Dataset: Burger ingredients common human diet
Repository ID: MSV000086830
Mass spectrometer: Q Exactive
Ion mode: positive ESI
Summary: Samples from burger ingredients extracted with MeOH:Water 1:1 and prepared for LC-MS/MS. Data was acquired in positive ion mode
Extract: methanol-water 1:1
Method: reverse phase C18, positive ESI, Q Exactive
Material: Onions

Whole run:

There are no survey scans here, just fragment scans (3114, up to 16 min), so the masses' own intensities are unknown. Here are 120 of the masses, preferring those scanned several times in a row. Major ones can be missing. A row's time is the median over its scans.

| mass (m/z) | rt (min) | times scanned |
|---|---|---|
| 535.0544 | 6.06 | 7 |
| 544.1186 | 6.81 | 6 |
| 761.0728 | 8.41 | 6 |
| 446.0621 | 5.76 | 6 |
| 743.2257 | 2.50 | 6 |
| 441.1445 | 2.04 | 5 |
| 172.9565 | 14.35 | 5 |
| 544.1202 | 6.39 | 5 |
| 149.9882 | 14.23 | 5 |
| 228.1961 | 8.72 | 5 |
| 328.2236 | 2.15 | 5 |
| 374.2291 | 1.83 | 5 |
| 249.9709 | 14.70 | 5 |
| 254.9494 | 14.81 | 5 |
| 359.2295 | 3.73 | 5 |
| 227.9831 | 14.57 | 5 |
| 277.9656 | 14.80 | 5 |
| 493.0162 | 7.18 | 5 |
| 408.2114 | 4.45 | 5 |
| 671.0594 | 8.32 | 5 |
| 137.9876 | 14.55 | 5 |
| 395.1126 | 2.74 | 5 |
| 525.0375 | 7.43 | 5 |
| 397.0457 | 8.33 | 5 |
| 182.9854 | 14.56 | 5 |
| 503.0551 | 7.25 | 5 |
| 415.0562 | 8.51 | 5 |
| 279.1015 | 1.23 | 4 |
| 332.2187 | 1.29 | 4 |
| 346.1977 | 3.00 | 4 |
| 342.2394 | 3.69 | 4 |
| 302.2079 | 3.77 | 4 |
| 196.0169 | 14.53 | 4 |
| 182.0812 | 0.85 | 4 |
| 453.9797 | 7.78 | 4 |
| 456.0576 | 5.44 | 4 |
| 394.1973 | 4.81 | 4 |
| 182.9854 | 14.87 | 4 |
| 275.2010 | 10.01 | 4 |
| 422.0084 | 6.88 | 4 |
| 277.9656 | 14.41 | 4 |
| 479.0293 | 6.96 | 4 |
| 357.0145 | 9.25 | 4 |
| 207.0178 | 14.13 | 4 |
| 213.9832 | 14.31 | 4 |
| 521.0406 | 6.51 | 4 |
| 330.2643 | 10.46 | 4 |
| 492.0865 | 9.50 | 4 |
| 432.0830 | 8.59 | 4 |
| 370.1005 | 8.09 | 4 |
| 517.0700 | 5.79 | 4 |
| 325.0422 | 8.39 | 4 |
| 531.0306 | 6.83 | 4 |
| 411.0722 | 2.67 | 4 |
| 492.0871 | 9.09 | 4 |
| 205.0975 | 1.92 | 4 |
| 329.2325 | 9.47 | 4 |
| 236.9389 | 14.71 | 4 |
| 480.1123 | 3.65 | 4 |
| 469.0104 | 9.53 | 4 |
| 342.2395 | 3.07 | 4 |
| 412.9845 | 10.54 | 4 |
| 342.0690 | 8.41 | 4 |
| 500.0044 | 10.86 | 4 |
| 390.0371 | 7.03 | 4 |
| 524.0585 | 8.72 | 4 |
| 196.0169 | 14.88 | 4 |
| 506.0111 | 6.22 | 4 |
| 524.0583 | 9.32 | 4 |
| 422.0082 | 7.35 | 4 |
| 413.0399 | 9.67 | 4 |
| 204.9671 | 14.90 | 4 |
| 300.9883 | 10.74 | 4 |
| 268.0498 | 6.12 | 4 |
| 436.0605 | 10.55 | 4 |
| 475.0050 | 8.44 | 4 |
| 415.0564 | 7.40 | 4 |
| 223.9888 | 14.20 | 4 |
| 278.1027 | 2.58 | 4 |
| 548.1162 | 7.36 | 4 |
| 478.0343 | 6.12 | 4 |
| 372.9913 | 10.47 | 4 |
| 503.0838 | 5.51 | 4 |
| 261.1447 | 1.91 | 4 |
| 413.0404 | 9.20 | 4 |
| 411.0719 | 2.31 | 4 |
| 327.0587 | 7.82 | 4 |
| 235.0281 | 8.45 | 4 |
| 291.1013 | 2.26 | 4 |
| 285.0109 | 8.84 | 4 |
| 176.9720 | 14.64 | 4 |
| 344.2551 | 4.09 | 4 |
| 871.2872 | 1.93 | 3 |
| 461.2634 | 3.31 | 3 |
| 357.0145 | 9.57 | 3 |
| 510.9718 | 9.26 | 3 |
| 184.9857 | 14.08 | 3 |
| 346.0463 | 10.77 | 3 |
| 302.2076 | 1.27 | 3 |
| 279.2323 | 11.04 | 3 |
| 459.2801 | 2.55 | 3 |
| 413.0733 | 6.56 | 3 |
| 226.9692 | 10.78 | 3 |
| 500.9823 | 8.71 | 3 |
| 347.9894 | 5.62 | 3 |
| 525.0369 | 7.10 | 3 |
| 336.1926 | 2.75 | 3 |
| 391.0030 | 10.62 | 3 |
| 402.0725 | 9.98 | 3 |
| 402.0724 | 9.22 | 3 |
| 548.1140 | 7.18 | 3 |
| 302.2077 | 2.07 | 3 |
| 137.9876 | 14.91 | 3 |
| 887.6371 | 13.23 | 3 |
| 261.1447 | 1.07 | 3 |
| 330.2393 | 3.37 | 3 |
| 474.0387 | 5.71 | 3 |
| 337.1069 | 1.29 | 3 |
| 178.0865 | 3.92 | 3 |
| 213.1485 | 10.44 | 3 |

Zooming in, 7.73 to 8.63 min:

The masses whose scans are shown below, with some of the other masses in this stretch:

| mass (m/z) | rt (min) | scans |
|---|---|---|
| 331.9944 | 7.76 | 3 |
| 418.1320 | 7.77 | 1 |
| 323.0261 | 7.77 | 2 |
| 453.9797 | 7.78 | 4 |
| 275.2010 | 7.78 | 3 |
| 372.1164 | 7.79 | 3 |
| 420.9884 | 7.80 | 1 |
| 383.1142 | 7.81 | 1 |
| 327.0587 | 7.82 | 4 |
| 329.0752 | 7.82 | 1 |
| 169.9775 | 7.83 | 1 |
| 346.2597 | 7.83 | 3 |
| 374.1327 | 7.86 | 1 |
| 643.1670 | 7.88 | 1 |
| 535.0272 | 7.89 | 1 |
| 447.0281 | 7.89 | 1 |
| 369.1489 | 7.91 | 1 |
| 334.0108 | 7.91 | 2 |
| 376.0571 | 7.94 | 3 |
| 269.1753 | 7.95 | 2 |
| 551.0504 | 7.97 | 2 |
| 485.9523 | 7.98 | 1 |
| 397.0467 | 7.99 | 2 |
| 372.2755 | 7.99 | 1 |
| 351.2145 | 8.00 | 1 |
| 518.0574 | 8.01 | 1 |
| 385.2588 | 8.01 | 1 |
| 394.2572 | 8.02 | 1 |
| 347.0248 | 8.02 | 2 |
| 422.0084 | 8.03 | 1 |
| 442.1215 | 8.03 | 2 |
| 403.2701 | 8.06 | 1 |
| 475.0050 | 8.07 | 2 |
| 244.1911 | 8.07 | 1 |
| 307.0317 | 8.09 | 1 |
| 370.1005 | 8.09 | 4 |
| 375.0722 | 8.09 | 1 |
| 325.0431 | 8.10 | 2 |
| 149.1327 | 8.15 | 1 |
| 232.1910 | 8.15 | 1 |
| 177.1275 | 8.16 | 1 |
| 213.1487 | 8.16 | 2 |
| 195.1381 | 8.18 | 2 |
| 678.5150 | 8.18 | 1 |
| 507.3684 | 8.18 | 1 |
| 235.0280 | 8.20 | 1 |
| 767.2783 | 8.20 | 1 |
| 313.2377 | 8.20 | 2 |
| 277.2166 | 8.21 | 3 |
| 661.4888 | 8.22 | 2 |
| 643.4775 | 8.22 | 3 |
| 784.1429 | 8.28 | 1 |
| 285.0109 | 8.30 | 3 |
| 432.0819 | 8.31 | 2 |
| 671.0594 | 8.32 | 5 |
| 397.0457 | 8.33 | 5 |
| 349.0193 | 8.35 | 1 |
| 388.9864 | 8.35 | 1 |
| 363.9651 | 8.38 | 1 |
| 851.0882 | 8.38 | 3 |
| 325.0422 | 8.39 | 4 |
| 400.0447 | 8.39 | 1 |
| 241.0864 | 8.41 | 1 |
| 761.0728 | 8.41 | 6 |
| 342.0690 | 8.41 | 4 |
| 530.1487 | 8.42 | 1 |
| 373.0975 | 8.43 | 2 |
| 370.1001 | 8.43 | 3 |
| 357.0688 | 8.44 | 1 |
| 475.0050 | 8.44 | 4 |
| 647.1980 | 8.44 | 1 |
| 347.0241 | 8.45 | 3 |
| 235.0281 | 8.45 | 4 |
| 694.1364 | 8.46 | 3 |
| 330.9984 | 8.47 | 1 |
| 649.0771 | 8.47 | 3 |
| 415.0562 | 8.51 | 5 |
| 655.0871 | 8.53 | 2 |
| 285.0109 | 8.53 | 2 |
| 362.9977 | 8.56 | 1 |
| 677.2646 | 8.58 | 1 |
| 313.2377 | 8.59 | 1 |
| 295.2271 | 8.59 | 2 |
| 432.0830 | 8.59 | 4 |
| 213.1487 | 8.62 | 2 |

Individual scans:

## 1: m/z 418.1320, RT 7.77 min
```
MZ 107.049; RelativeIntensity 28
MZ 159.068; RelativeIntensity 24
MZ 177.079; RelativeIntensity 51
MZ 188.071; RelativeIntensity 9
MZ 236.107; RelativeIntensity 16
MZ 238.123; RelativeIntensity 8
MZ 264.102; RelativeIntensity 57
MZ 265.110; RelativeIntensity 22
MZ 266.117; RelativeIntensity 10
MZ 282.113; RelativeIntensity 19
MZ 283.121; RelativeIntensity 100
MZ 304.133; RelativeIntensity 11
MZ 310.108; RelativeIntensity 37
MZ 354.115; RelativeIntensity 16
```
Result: Mass differences fit CH2O2 + H2O to 354.115. Formula candidates: C21H24NO6S+, score 0.81. The first would be C21H23NO6S as [M+H]+. Assuming C21H24NO6S+: fragment formulas: 354.115 C20H20NO3S+, 310.108 C18H16NO4+, 304.133 C20H18NO2+, 282.113 C17H16NO3+, 266.117 C17H16NO2+, 264.102 C17H14NO2+, 238.123 C16H16NO+, 236.107 C16H14NO+, 188.071 C11H10NO2+, 107.049 C7H7O+.

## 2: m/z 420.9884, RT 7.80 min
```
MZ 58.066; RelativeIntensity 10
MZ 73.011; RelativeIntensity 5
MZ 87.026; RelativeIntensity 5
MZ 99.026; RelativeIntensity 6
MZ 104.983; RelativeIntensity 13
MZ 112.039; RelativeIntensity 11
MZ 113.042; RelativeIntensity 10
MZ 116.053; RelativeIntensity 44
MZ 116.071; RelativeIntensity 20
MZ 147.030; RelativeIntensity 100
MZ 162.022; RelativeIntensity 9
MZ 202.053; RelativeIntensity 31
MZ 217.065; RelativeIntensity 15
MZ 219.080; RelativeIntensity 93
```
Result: By mass alone: 116.071 C5H10NO2+, 112.039 C5H6NO2+, 58.066 C3H8N+.

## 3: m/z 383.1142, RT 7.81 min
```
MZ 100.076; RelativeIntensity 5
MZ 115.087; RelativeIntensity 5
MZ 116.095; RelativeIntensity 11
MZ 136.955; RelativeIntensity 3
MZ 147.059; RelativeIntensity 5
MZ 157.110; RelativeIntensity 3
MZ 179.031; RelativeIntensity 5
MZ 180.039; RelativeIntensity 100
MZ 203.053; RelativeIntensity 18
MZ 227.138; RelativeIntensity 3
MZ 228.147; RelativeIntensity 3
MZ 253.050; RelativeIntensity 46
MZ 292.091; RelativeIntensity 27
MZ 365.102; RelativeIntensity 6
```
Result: By mass alone: 115.087 C5H11N2O+. Formula candidates: C14H19N6O5S+, score 0.38.

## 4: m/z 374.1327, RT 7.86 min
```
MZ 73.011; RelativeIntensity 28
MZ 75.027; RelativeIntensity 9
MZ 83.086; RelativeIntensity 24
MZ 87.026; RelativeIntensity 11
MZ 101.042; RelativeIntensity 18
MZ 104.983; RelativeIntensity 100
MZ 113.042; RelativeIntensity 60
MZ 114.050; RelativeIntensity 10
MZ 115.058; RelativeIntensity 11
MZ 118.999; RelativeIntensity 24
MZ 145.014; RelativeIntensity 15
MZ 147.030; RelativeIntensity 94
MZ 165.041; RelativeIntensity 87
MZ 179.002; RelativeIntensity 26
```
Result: By mass alone: 165.041 C6H5N4O2+, 83.086 C6H11+.

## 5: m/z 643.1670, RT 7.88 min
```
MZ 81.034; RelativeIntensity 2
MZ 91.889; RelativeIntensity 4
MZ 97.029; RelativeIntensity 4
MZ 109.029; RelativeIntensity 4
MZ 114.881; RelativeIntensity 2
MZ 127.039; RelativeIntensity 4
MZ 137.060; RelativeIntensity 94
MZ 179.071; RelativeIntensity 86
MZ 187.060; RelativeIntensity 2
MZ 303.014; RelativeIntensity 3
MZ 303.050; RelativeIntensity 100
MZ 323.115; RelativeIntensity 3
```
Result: Composition C31H31O15+; not identified further. Confidence 0.97. Likely class: Flavonoids.
Annotated peaks: m/z 127.039 C6H7O3+; m/z 137.060 C8H9O2+; m/z 179.071 C10H11O3+; m/z 303.050 C15H11O7+

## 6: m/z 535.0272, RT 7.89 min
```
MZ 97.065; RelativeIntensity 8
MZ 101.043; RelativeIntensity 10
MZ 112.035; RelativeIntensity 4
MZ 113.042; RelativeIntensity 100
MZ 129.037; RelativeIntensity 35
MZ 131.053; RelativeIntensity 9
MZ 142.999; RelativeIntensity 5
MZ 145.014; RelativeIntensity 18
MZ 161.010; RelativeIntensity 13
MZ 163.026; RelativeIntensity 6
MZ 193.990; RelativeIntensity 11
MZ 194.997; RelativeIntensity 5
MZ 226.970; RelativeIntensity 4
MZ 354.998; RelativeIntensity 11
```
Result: By mass alone: 145.014 C5H5O5+, 97.065 C6H9O+.

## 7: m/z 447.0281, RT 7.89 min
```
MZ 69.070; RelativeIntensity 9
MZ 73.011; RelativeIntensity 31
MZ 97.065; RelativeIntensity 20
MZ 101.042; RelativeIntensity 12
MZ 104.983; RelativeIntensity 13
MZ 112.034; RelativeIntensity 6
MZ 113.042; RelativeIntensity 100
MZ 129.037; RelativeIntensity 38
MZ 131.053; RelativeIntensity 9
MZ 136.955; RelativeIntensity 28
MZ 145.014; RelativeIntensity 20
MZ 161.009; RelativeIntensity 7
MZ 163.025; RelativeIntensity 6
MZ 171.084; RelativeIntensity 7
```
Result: Formula candidates: C14H15N4O9S2+, score 0.60. The first would be C14H14N4O9S2 as [M+H]+. Assuming C14H15N4O9S2+: peaks explained: 136.955 C2HO5S+, 131.053 C6H11OS+, 129.037 C6H9OS+, 113.042 C6H9S+, 101.042 C5H9S+, 97.065 C6H9O+, 73.011 C3H5S+, 69.070 C5H9+.

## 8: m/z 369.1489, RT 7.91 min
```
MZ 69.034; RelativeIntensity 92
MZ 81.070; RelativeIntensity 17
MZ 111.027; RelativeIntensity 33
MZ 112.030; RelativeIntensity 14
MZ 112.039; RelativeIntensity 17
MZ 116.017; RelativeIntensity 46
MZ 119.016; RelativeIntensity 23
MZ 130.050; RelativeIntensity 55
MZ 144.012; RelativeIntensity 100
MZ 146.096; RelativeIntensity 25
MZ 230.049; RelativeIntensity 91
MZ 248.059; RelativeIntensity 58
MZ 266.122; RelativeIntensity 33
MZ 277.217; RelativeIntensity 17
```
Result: By mass alone: 146.096 C10H12N+, 130.050 C5H8NO3+, 112.039 C5H6NO2+, 81.070 C6H9+, 69.034 C4H5O+. Formula candidates: C17H25N2O5S+, score 0.39.

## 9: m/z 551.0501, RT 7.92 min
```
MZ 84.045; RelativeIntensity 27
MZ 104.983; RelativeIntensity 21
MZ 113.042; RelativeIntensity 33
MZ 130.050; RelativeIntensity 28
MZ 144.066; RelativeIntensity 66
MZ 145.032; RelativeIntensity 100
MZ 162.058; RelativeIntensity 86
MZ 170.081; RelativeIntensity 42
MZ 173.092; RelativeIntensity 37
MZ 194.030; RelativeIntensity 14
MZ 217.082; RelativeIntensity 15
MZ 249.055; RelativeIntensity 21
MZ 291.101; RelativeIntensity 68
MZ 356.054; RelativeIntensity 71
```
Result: By mass alone: 173.092 C7H13N2O3+, 170.081 C8H12NO3+, 144.066 C6H10NO3+, 130.050 C5H8NO3+, 84.045 C4H6NO+. Possible markers: 84.045 (glutamate or glutamine fragment).

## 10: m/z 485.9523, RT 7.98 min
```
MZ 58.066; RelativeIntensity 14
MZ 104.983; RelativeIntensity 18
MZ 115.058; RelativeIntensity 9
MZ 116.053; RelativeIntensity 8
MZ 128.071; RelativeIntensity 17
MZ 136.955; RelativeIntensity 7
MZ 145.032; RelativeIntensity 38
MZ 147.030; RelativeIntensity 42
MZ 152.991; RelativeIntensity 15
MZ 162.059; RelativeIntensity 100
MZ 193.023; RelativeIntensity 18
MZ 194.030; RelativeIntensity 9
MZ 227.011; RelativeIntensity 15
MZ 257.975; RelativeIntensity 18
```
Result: By mass alone: 128.071 C6H10NO2+, 58.066 C3H8N+.

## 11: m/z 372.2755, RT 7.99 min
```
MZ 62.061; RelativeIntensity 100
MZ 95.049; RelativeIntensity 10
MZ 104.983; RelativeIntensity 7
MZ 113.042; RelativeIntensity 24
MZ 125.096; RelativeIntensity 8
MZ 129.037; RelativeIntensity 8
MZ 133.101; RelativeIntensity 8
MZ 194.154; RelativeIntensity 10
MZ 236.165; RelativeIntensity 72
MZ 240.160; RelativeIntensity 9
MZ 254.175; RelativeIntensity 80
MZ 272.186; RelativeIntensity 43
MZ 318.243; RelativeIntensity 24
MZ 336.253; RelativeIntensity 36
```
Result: Likely formula C20H37NO5 ([M+H]+, ion C20H38NO5+). Confidence 0.93.
Annotated peaks: m/z 62.061 C2H8NO+; m/z 95.049 C6H7O+; m/z 104.983 C2HO5+; m/z 125.096 C8H13O+; m/z 133.101 C10H13+; m/z 194.154 C12H20NO+ loss of C8H18O4; m/z 240.160 C13H22NO3+ loss of C7H16O2; m/z 254.175 C14H24NO3+ loss of C6H14O2; m/z 272.186 C14H26NO4+ loss of C6H12O; m/z 318.243 C20H32NO2+ loss of 3 H2O; m/z 336.253 C20H34NO3+ loss of 2 H2O

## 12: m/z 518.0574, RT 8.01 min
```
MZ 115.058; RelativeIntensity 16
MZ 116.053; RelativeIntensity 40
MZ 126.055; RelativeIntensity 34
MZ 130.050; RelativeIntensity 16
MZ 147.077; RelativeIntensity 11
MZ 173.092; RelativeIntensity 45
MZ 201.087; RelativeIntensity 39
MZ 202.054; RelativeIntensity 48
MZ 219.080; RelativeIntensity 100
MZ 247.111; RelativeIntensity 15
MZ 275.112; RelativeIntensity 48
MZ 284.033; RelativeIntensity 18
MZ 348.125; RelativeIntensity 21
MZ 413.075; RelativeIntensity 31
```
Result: By mass alone: 173.092 C7H13N2O3+, 147.077 C5H11N2O3+, 130.050 C5H8NO3+, 126.055 C6H8NO2+.

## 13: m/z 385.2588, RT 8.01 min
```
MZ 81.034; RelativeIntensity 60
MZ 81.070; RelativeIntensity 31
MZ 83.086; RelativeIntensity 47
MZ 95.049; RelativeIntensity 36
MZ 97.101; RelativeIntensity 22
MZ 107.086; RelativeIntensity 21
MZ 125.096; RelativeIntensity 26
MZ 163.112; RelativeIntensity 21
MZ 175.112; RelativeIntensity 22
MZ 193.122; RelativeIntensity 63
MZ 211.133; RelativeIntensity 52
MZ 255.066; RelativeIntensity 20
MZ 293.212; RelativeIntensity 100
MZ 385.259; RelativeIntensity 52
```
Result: Composition C21H37O6+; not identified further. Confidence 0.98.
Annotated peaks: m/z 81.034 C5H5O+; m/z 81.070 C6H9+; m/z 83.086 C6H11+; m/z 95.049 C6H7O+; m/z 97.101 C7H13+; m/z 107.086 C8H11+; m/z 125.096 C8H13O+; m/z 163.112 C11H15O+; m/z 175.112 C12H15O+; m/z 193.122 C12H17O2+ loss of C9H20O4; m/z 211.133 C12H19O3+ loss of C9H18O3; m/z 293.212 C18H29O3+ loss of C3H8O3; m/z 385.259 C21H37O6+ precursor

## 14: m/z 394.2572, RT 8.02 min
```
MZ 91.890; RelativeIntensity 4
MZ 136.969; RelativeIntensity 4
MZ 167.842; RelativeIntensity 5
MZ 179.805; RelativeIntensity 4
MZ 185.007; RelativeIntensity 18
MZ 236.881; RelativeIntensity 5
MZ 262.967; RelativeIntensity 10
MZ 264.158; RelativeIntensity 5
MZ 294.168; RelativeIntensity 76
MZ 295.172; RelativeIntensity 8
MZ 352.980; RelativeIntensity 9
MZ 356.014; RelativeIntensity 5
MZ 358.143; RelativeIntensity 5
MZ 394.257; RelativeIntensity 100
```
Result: Comes out with scan 11, and the two masses fit one molecule, C20H37NO5, as [M+H]+ there and [M+Na]+ here. So this ion is probably C20H37NNaO5+.
Annotated peaks: m/z 264.158 C13H23NNaO3+ loss of C7H14O2; m/z 294.168 C14H25NNaO4+ loss of C6H12O; m/z 394.257 C20H37NNaO5+ precursor

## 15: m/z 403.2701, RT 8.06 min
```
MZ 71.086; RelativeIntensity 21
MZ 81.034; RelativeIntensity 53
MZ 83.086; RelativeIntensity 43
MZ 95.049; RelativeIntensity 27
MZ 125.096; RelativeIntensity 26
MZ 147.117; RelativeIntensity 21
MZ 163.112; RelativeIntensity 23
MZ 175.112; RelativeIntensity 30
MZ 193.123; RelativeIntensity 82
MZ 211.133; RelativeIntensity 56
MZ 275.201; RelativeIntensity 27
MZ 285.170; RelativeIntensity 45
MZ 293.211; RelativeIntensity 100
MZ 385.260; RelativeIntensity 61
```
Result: Tentatively the lipid MG 18:2;O3 (C21H38O7, [M+H]+). Confidence 0.86.
Annotated peaks: m/z 71.086 C5H11+; m/z 81.034 C5H5O+; m/z 83.086 C6H11+; m/z 95.049 C6H7O+; m/z 125.096 C8H13O+; m/z 147.117 C11H15+; m/z 163.112 C11H15O+; m/z 175.112 C12H15O+; m/z 193.123 C12H17O2+; m/z 211.133 C12H19O3+ loss of C9H20O4; m/z 275.201 C18H27O2+; m/z 285.170 C15H25O5+ loss of C6H14O2; m/z 293.211 C18H29O3+; m/z 385.260 C21H37O6+ loss of H2O

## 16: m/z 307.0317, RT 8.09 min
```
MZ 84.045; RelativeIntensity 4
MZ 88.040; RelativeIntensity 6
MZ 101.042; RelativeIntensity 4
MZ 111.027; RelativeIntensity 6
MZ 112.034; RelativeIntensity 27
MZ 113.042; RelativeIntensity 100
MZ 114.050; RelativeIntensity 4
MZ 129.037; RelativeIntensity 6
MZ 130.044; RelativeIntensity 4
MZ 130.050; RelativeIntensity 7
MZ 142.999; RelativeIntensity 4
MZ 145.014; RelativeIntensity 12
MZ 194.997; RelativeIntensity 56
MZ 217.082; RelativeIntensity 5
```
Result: By mass alone: 130.050 C5H8NO3+, 88.040 C3H6NO2+.

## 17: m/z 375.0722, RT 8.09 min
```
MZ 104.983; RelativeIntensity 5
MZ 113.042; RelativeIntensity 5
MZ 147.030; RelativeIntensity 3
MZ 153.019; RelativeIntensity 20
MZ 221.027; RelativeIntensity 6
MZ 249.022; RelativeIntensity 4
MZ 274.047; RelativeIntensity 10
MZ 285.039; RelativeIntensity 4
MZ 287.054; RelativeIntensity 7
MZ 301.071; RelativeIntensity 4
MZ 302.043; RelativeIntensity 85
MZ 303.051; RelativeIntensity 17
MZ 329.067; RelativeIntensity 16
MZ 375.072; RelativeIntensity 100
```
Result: Likely formula C18H14O9 ([M+H]+, ion C18H15O9+). Confidence 0.80.
Possible structures for C18H14O9 [M+H]+ (probability): COC(=O)COc1cc(-c2oc3cc(O)cc(O)c3c(=O)c2O)ccc1O 22%; CC(=O)OCOc1cc(-c2oc3cc(O)cc(O)c3c(=O)c2O)ccc1O 8%; COC(=O)COc1cc(O)cc2oc(-c3ccc(O)c(O)c3)c(O)c(=O)c12 7%; COC(=O)COc1cc(O)c2c(=O)c(O)c(-c3ccc(O)c(O)c3)oc2c1 7%; CCC(=O)OOc1cc(-c2oc3cc(O)cc(O)c3c(=O)c2O)ccc1O 5%; other 51%
Annotated peaks: m/z 104.983 C2HO5+; m/z 153.019 C7H5O4+; m/z 274.047 C14H10O6+•; m/z 285.039 C15H9O6+ loss of C3H6O3; m/z 287.054 C15H11O6+ loss of C3H4O3; m/z 301.071 C16H13O6+ loss of C2H2O3; m/z 302.043 C15H10O7+•; m/z 303.051 C15H11O7+ loss of C3H4O2; m/z 329.067 C17H13O7+ loss of CH2O2; m/z 375.072 C18H15O9+ precursor

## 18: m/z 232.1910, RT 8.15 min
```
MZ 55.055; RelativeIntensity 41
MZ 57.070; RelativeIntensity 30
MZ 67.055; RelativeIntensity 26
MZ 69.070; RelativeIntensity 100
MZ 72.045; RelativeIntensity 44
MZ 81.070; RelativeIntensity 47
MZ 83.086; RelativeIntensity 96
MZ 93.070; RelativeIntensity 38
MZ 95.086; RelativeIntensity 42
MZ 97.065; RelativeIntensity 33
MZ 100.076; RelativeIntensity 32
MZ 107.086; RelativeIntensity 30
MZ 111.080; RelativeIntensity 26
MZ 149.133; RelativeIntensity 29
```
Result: Composition C12H26NO3+; not identified further. Confidence 0.91.
Annotated peaks: m/z 55.055 C4H7+ loss of C8H19NO3; m/z 57.070 C4H9+ loss of C8H17NO3; m/z 67.055 C5H7+; m/z 69.070 C5H9+ loss of C7H17NO3; m/z 72.045 C3H6NO+ loss of C9H20O2; m/z 81.070 C6H9+; m/z 83.086 C6H11+ loss of C6H15NO3; m/z 93.070 C7H9+; m/z 95.086 C7H11+; m/z 97.065 C6H9O+; m/z 100.076 C5H10NO+ loss of C7H16O2; m/z 107.086 C8H11+; m/z 111.080 C7H11O+; m/z 149.133 C11H17+

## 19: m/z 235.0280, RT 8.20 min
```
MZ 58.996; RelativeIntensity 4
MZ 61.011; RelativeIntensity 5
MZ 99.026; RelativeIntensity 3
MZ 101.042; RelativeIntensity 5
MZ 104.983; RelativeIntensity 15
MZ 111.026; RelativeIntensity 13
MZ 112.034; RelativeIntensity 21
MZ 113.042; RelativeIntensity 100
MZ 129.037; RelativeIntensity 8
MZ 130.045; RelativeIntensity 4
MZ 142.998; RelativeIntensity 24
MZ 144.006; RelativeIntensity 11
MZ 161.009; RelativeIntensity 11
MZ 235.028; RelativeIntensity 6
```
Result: Composition C9H15OS3+; not identified further. Confidence 0.94.
Annotated peaks: m/z 58.996 C2H3S+ loss of C7H12OS2; m/z 61.011 C2H5S+ loss of C7H10OS2; m/z 101.042 C5H9S+ loss of C4H6OS2; m/z 104.983 C3H5S2+ loss of C6H10OS; m/z 111.026 C6H7S+ loss of C3H8OS2; m/z 113.042 C6H9S+ loss of C3H6OS2; m/z 129.037 C6H9OS+ loss of C3H6S2; m/z 142.998 C6H7S2+ loss of C3H8OS; m/z 161.009 C6H9OS2+ loss of C3H6S; m/z 235.028 C9H15OS3+ precursor

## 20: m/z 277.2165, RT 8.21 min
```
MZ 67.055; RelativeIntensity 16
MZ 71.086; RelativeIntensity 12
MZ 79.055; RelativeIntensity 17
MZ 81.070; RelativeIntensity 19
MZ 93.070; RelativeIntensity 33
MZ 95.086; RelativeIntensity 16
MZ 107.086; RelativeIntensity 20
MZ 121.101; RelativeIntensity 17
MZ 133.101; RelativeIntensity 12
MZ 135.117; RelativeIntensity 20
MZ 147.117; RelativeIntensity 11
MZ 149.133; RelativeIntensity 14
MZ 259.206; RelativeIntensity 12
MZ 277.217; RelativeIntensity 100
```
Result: Composition C18H29O2+; not identified further. Confidence 1.00.
Annotated peaks: m/z 67.055 C5H7+; m/z 71.086 C5H11+; m/z 79.055 C6H7+ loss of C12H22O2; m/z 81.070 C6H9+ loss of C12H20O2; m/z 93.070 C7H9+ loss of C11H20O2; m/z 95.086 C7H11+ loss of C11H18O2; m/z 107.086 C8H11+ loss of C10H18O2; m/z 121.101 C9H13+ loss of C9H16O2; m/z 133.101 C10H13+ loss of C8H16O2; m/z 135.117 C10H15+ loss of C8H14O2; m/z 147.117 C11H15+ loss of C7H14O2; m/z 149.133 C11H17+ loss of C7H12O2; m/z 259.206 C18H27O+ loss of H2O; m/z 277.217 C18H29O2+ precursor

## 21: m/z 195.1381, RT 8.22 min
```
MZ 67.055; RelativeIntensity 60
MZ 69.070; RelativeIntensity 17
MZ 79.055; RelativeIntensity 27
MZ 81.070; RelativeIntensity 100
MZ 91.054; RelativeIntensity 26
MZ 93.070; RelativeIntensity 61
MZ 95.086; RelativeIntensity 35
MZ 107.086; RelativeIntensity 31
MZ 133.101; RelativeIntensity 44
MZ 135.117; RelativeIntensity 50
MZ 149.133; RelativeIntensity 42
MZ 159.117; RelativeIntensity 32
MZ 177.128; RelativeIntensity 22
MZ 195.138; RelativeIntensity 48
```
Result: Composition C12H19O2+; not identified further. Confidence 1.00.
Annotated peaks: m/z 67.055 C5H7+ loss of C7H12O2; m/z 69.070 C5H9+ loss of C7H10O2; m/z 79.055 C6H7+ loss of C6H12O2; m/z 81.070 C6H9+ loss of C6H10O2; m/z 91.054 C7H7+ loss of C5H12O2; m/z 93.070 C7H9+ loss of C5H10O2; m/z 95.086 C7H11+ loss of C5H8O2; m/z 107.086 C8H11+ loss of C4H8O2; m/z 133.101 C10H13+ loss of C2H6O2; m/z 135.117 C10H15+ loss of C2H4O2; m/z 149.133 C11H17+ loss of CH2O2; m/z 159.117 C12H15+ loss of 2 H2O; m/z 177.128 C12H17O+ loss of H2O; m/z 195.138 C12H19O2+ precursor

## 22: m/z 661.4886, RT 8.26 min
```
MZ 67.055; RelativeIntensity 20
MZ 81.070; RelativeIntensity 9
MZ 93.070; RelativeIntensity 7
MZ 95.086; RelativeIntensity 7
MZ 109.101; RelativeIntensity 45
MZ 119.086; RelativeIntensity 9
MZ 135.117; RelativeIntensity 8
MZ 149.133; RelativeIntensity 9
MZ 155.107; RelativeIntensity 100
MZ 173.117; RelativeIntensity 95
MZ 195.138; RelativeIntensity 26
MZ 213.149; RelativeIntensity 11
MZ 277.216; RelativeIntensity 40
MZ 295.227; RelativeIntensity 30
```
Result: Composition C36H69O10+; not identified further. Confidence 0.92.
Annotated peaks: m/z 67.055 C5H7+; m/z 81.070 C6H9+; m/z 93.070 C7H9+; m/z 95.086 C7H11+; m/z 109.101 C8H13+; m/z 119.086 C9H11+; m/z 135.117 C10H15+; m/z 149.133 C11H17+; m/z 155.107 C9H15O2+; m/z 173.117 C9H17O3+; m/z 195.138 C12H19O2+; m/z 213.149 C12H21O3+; m/z 277.216 C18H29O2+; m/z 295.227 C18H31O3+

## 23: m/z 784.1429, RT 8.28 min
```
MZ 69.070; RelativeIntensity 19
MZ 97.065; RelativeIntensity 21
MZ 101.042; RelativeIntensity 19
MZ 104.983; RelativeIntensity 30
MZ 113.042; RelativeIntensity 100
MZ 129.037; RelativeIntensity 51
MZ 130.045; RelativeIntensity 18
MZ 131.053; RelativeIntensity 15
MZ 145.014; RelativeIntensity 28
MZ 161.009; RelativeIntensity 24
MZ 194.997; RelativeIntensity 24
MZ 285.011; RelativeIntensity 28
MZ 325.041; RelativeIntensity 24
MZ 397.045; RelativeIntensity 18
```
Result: By mass alone: 145.014 C5H5O5+, 97.065 C6H9O+, 69.070 C5H9+.

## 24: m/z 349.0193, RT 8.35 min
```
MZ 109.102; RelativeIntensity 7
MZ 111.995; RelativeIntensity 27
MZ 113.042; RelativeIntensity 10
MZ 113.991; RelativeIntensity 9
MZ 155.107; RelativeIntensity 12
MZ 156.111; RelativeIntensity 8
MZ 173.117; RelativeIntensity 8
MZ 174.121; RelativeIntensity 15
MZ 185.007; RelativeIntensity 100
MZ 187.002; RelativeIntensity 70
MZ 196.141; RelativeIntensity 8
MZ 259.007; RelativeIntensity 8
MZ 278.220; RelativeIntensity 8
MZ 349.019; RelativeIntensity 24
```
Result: By mass alone: 109.102 C8H13+. Formula candidates: C13H9ClF3N2O4+, score 0.15.

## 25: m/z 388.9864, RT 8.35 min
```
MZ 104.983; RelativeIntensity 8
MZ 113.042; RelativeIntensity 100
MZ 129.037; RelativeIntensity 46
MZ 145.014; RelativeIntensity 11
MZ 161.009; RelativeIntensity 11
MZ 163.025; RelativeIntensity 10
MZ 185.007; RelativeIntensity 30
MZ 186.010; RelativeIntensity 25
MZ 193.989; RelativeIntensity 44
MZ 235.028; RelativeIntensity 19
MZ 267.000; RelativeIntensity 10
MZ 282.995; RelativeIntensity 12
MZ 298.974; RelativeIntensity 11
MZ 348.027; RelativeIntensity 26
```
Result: Formula candidates: C11H9N4O8S2+, score 0.29.

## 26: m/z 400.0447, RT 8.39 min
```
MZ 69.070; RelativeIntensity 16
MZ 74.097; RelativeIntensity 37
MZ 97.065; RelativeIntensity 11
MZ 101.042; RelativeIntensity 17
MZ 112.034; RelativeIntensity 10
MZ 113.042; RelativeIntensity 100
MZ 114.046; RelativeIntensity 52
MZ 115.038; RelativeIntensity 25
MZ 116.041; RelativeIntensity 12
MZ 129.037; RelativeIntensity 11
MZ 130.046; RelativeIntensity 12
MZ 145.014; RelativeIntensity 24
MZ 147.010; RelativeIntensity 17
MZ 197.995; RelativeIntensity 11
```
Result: By mass alone: 97.065 C6H9O+, 74.097 C4H12N+, 69.070 C5H9+.

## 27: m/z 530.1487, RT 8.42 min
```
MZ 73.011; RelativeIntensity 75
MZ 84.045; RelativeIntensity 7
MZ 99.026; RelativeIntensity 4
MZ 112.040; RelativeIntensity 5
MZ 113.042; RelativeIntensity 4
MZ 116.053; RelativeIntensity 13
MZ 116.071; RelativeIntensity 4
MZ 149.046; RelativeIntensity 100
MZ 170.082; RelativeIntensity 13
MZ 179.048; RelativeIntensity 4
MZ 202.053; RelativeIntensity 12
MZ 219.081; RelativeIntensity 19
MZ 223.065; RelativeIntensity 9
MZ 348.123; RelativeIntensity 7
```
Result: Likely siloxane background ion. Confidence 0.95.

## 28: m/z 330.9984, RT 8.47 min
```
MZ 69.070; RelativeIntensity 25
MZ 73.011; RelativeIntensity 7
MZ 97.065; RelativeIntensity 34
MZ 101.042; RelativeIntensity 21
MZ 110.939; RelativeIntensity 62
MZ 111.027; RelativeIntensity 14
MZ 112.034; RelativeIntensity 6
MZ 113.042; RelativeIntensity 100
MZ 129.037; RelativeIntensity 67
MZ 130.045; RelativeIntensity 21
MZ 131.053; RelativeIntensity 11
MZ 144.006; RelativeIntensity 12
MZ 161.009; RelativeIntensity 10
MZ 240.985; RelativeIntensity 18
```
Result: By mass alone: 97.065 C6H9O+, 69.070 C5H9+.

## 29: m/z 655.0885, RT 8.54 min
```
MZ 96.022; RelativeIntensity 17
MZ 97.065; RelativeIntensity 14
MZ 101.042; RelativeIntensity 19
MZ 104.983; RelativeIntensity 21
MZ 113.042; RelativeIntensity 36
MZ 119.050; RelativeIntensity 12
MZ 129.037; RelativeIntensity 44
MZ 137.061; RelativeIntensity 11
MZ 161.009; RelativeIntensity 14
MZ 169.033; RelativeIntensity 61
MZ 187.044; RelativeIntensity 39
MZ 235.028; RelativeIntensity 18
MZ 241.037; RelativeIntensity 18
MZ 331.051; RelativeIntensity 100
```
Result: By mass alone: 97.065 C6H9O+.

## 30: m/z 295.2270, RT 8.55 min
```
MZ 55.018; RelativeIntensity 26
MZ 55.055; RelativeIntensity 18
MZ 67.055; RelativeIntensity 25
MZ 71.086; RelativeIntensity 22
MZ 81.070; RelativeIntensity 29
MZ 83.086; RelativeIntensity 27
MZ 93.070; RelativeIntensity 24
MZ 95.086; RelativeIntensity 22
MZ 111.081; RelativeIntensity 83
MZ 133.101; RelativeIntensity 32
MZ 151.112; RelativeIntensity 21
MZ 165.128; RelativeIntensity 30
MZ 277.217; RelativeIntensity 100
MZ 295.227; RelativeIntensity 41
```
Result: Composition C18H31O3+; not identified further. Confidence 1.00.
Annotated peaks: m/z 55.018 C3H3O+; m/z 55.055 C4H7+; m/z 67.055 C5H7+; m/z 71.086 C5H11+; m/z 81.070 C6H9+; m/z 83.086 C6H11+; m/z 93.070 C7H9+; m/z 95.086 C7H11+; m/z 111.081 C7H11O+ loss of C11H20O2; m/z 133.101 C10H13+ loss of C8H18O3; m/z 151.112 C10H15O+ loss of C8H16O2; m/z 165.128 C11H17O+ loss of C7H14O2; m/z 277.217 C18H29O2+ loss of H2O; m/z 295.227 C18H31O3+ precursor

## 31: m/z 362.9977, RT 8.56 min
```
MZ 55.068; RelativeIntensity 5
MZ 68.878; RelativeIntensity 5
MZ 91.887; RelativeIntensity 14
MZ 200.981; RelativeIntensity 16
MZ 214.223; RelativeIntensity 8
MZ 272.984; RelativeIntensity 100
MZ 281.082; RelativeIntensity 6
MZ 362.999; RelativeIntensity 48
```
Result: Likely inorganic or metal-containing ion. Confidence 0.65.

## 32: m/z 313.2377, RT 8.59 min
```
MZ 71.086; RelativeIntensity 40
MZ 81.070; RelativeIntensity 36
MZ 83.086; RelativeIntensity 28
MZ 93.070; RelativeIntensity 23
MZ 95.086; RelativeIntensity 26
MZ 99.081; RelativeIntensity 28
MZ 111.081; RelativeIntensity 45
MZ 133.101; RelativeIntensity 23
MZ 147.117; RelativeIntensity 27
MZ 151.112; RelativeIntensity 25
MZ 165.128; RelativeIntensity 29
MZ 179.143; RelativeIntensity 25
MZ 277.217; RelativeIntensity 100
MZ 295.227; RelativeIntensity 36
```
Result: Composition C18H33O4+; not identified further. Confidence 1.00.
Annotated peaks: m/z 71.086 C5H11+; m/z 81.070 C6H9+; m/z 83.086 C6H11+; m/z 93.070 C7H9+; m/z 95.086 C7H11+; m/z 99.081 C6H11O+; m/z 111.081 C7H11O+; m/z 133.101 C10H13+; m/z 147.117 C11H15+; m/z 151.112 C10H15O+ loss of C8H18O3; m/z 165.128 C11H17O+ loss of C7H16O3; m/z 179.143 C12H19O+ loss of C6H14O3; m/z 277.217 C18H29O2+ loss of 2 H2O; m/z 295.227 C18H31O3+ loss of H2O

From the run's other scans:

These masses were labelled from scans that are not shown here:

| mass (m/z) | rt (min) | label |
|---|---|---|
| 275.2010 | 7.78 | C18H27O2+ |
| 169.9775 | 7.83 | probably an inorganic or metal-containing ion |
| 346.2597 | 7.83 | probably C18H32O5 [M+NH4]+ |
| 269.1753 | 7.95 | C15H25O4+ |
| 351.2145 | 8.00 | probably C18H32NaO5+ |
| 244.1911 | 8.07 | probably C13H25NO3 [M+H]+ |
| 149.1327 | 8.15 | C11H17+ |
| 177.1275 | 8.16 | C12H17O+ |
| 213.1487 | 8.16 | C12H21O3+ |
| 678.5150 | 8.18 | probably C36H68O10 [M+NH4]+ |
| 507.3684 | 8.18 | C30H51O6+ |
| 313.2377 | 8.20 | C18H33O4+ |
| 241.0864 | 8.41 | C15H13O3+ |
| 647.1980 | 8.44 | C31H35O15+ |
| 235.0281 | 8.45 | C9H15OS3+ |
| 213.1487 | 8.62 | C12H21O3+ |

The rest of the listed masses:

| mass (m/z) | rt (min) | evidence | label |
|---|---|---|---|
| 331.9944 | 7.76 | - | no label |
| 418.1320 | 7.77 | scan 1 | no label |
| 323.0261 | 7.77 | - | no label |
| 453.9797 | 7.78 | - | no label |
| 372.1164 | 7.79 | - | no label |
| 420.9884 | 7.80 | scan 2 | no label |
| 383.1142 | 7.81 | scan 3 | no label |
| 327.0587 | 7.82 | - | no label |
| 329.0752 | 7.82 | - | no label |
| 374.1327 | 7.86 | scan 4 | no label |
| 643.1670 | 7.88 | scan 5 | C31H31O15+ |
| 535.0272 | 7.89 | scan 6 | no label |
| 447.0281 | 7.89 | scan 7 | no label |
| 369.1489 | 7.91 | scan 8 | no label |
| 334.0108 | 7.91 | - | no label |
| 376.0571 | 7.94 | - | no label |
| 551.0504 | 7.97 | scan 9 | no label |
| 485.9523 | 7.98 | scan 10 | no label |
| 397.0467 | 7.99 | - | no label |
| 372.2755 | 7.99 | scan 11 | probably C20H37NO5 [M+H]+ |
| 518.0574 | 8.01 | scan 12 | no label |
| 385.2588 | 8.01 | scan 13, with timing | probably [M+H-H2O]+ of the molecule that gives 403.2701 (tentatively MG 18:2;O3) |
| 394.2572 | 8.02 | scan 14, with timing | probably [M+Na]+ of the molecule that gives 372.2755 (C20H37NO5) |
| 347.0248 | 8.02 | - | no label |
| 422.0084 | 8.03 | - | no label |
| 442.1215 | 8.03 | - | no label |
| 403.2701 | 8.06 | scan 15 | tentatively MG 18:2;O3, C21H38O7 [M+H]+ |
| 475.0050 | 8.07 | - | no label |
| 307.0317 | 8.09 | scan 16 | no label |
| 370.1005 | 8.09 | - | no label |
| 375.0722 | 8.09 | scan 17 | probably C18H14O9 [M+H]+ |
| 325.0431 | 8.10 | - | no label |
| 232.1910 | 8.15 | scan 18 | C12H26NO3+ |
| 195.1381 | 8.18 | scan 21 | C12H19O2+ |
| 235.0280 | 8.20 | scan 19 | C9H15OS3+ |
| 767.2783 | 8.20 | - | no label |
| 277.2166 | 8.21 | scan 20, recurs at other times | C18H29O2+ (perhaps background, or a peak's tail) |
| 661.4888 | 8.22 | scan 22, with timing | probably [M+H]+ of the molecule that gives 678.5150 (C36H68O10) |
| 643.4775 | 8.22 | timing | probably [M+H-H2O]+ of the molecule that gives 678.5150 (C36H68O10) |
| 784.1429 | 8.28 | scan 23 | no label |
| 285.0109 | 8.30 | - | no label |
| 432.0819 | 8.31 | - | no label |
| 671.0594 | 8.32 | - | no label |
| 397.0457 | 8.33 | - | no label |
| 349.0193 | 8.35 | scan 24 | no label |
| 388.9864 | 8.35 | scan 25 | no label |
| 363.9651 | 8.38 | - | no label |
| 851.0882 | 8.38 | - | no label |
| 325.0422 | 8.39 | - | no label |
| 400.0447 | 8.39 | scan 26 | no label |
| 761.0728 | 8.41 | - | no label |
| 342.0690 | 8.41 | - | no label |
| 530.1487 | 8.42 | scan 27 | probably a siloxane background ion |
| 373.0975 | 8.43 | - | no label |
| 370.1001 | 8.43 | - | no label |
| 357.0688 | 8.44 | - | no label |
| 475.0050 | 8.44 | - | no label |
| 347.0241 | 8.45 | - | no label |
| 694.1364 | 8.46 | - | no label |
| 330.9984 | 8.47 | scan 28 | no label |
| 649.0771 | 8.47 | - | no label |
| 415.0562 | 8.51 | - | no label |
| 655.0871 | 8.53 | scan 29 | no label |
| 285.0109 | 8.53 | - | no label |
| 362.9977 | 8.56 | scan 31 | probably an inorganic or metal-containing ion |
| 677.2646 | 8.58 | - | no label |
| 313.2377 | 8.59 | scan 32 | C18H33O4+ |
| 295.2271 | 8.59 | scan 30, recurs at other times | C18H31O3+ (perhaps background, or a peak's tail) |
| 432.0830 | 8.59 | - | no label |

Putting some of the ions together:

- At 7.99 min, 2 masses probably come from one molecule, C20H37NO5: 372.2755 [M+H]+ and 394.2572 [M+Na]+.
- At 8.06 min, 2 masses probably come from one molecule, tentatively MG 18:2;O3 (C21H38O7): 403.2701 [M+H]+ and 385.2588 [M+H-H2O]+.
- At 8.18 min, 3 masses probably come from one molecule, C36H68O10: 678.5150 [M+NH4]+, 661.4888 [M+H]+ and 643.4775 [M+H-H2O]+.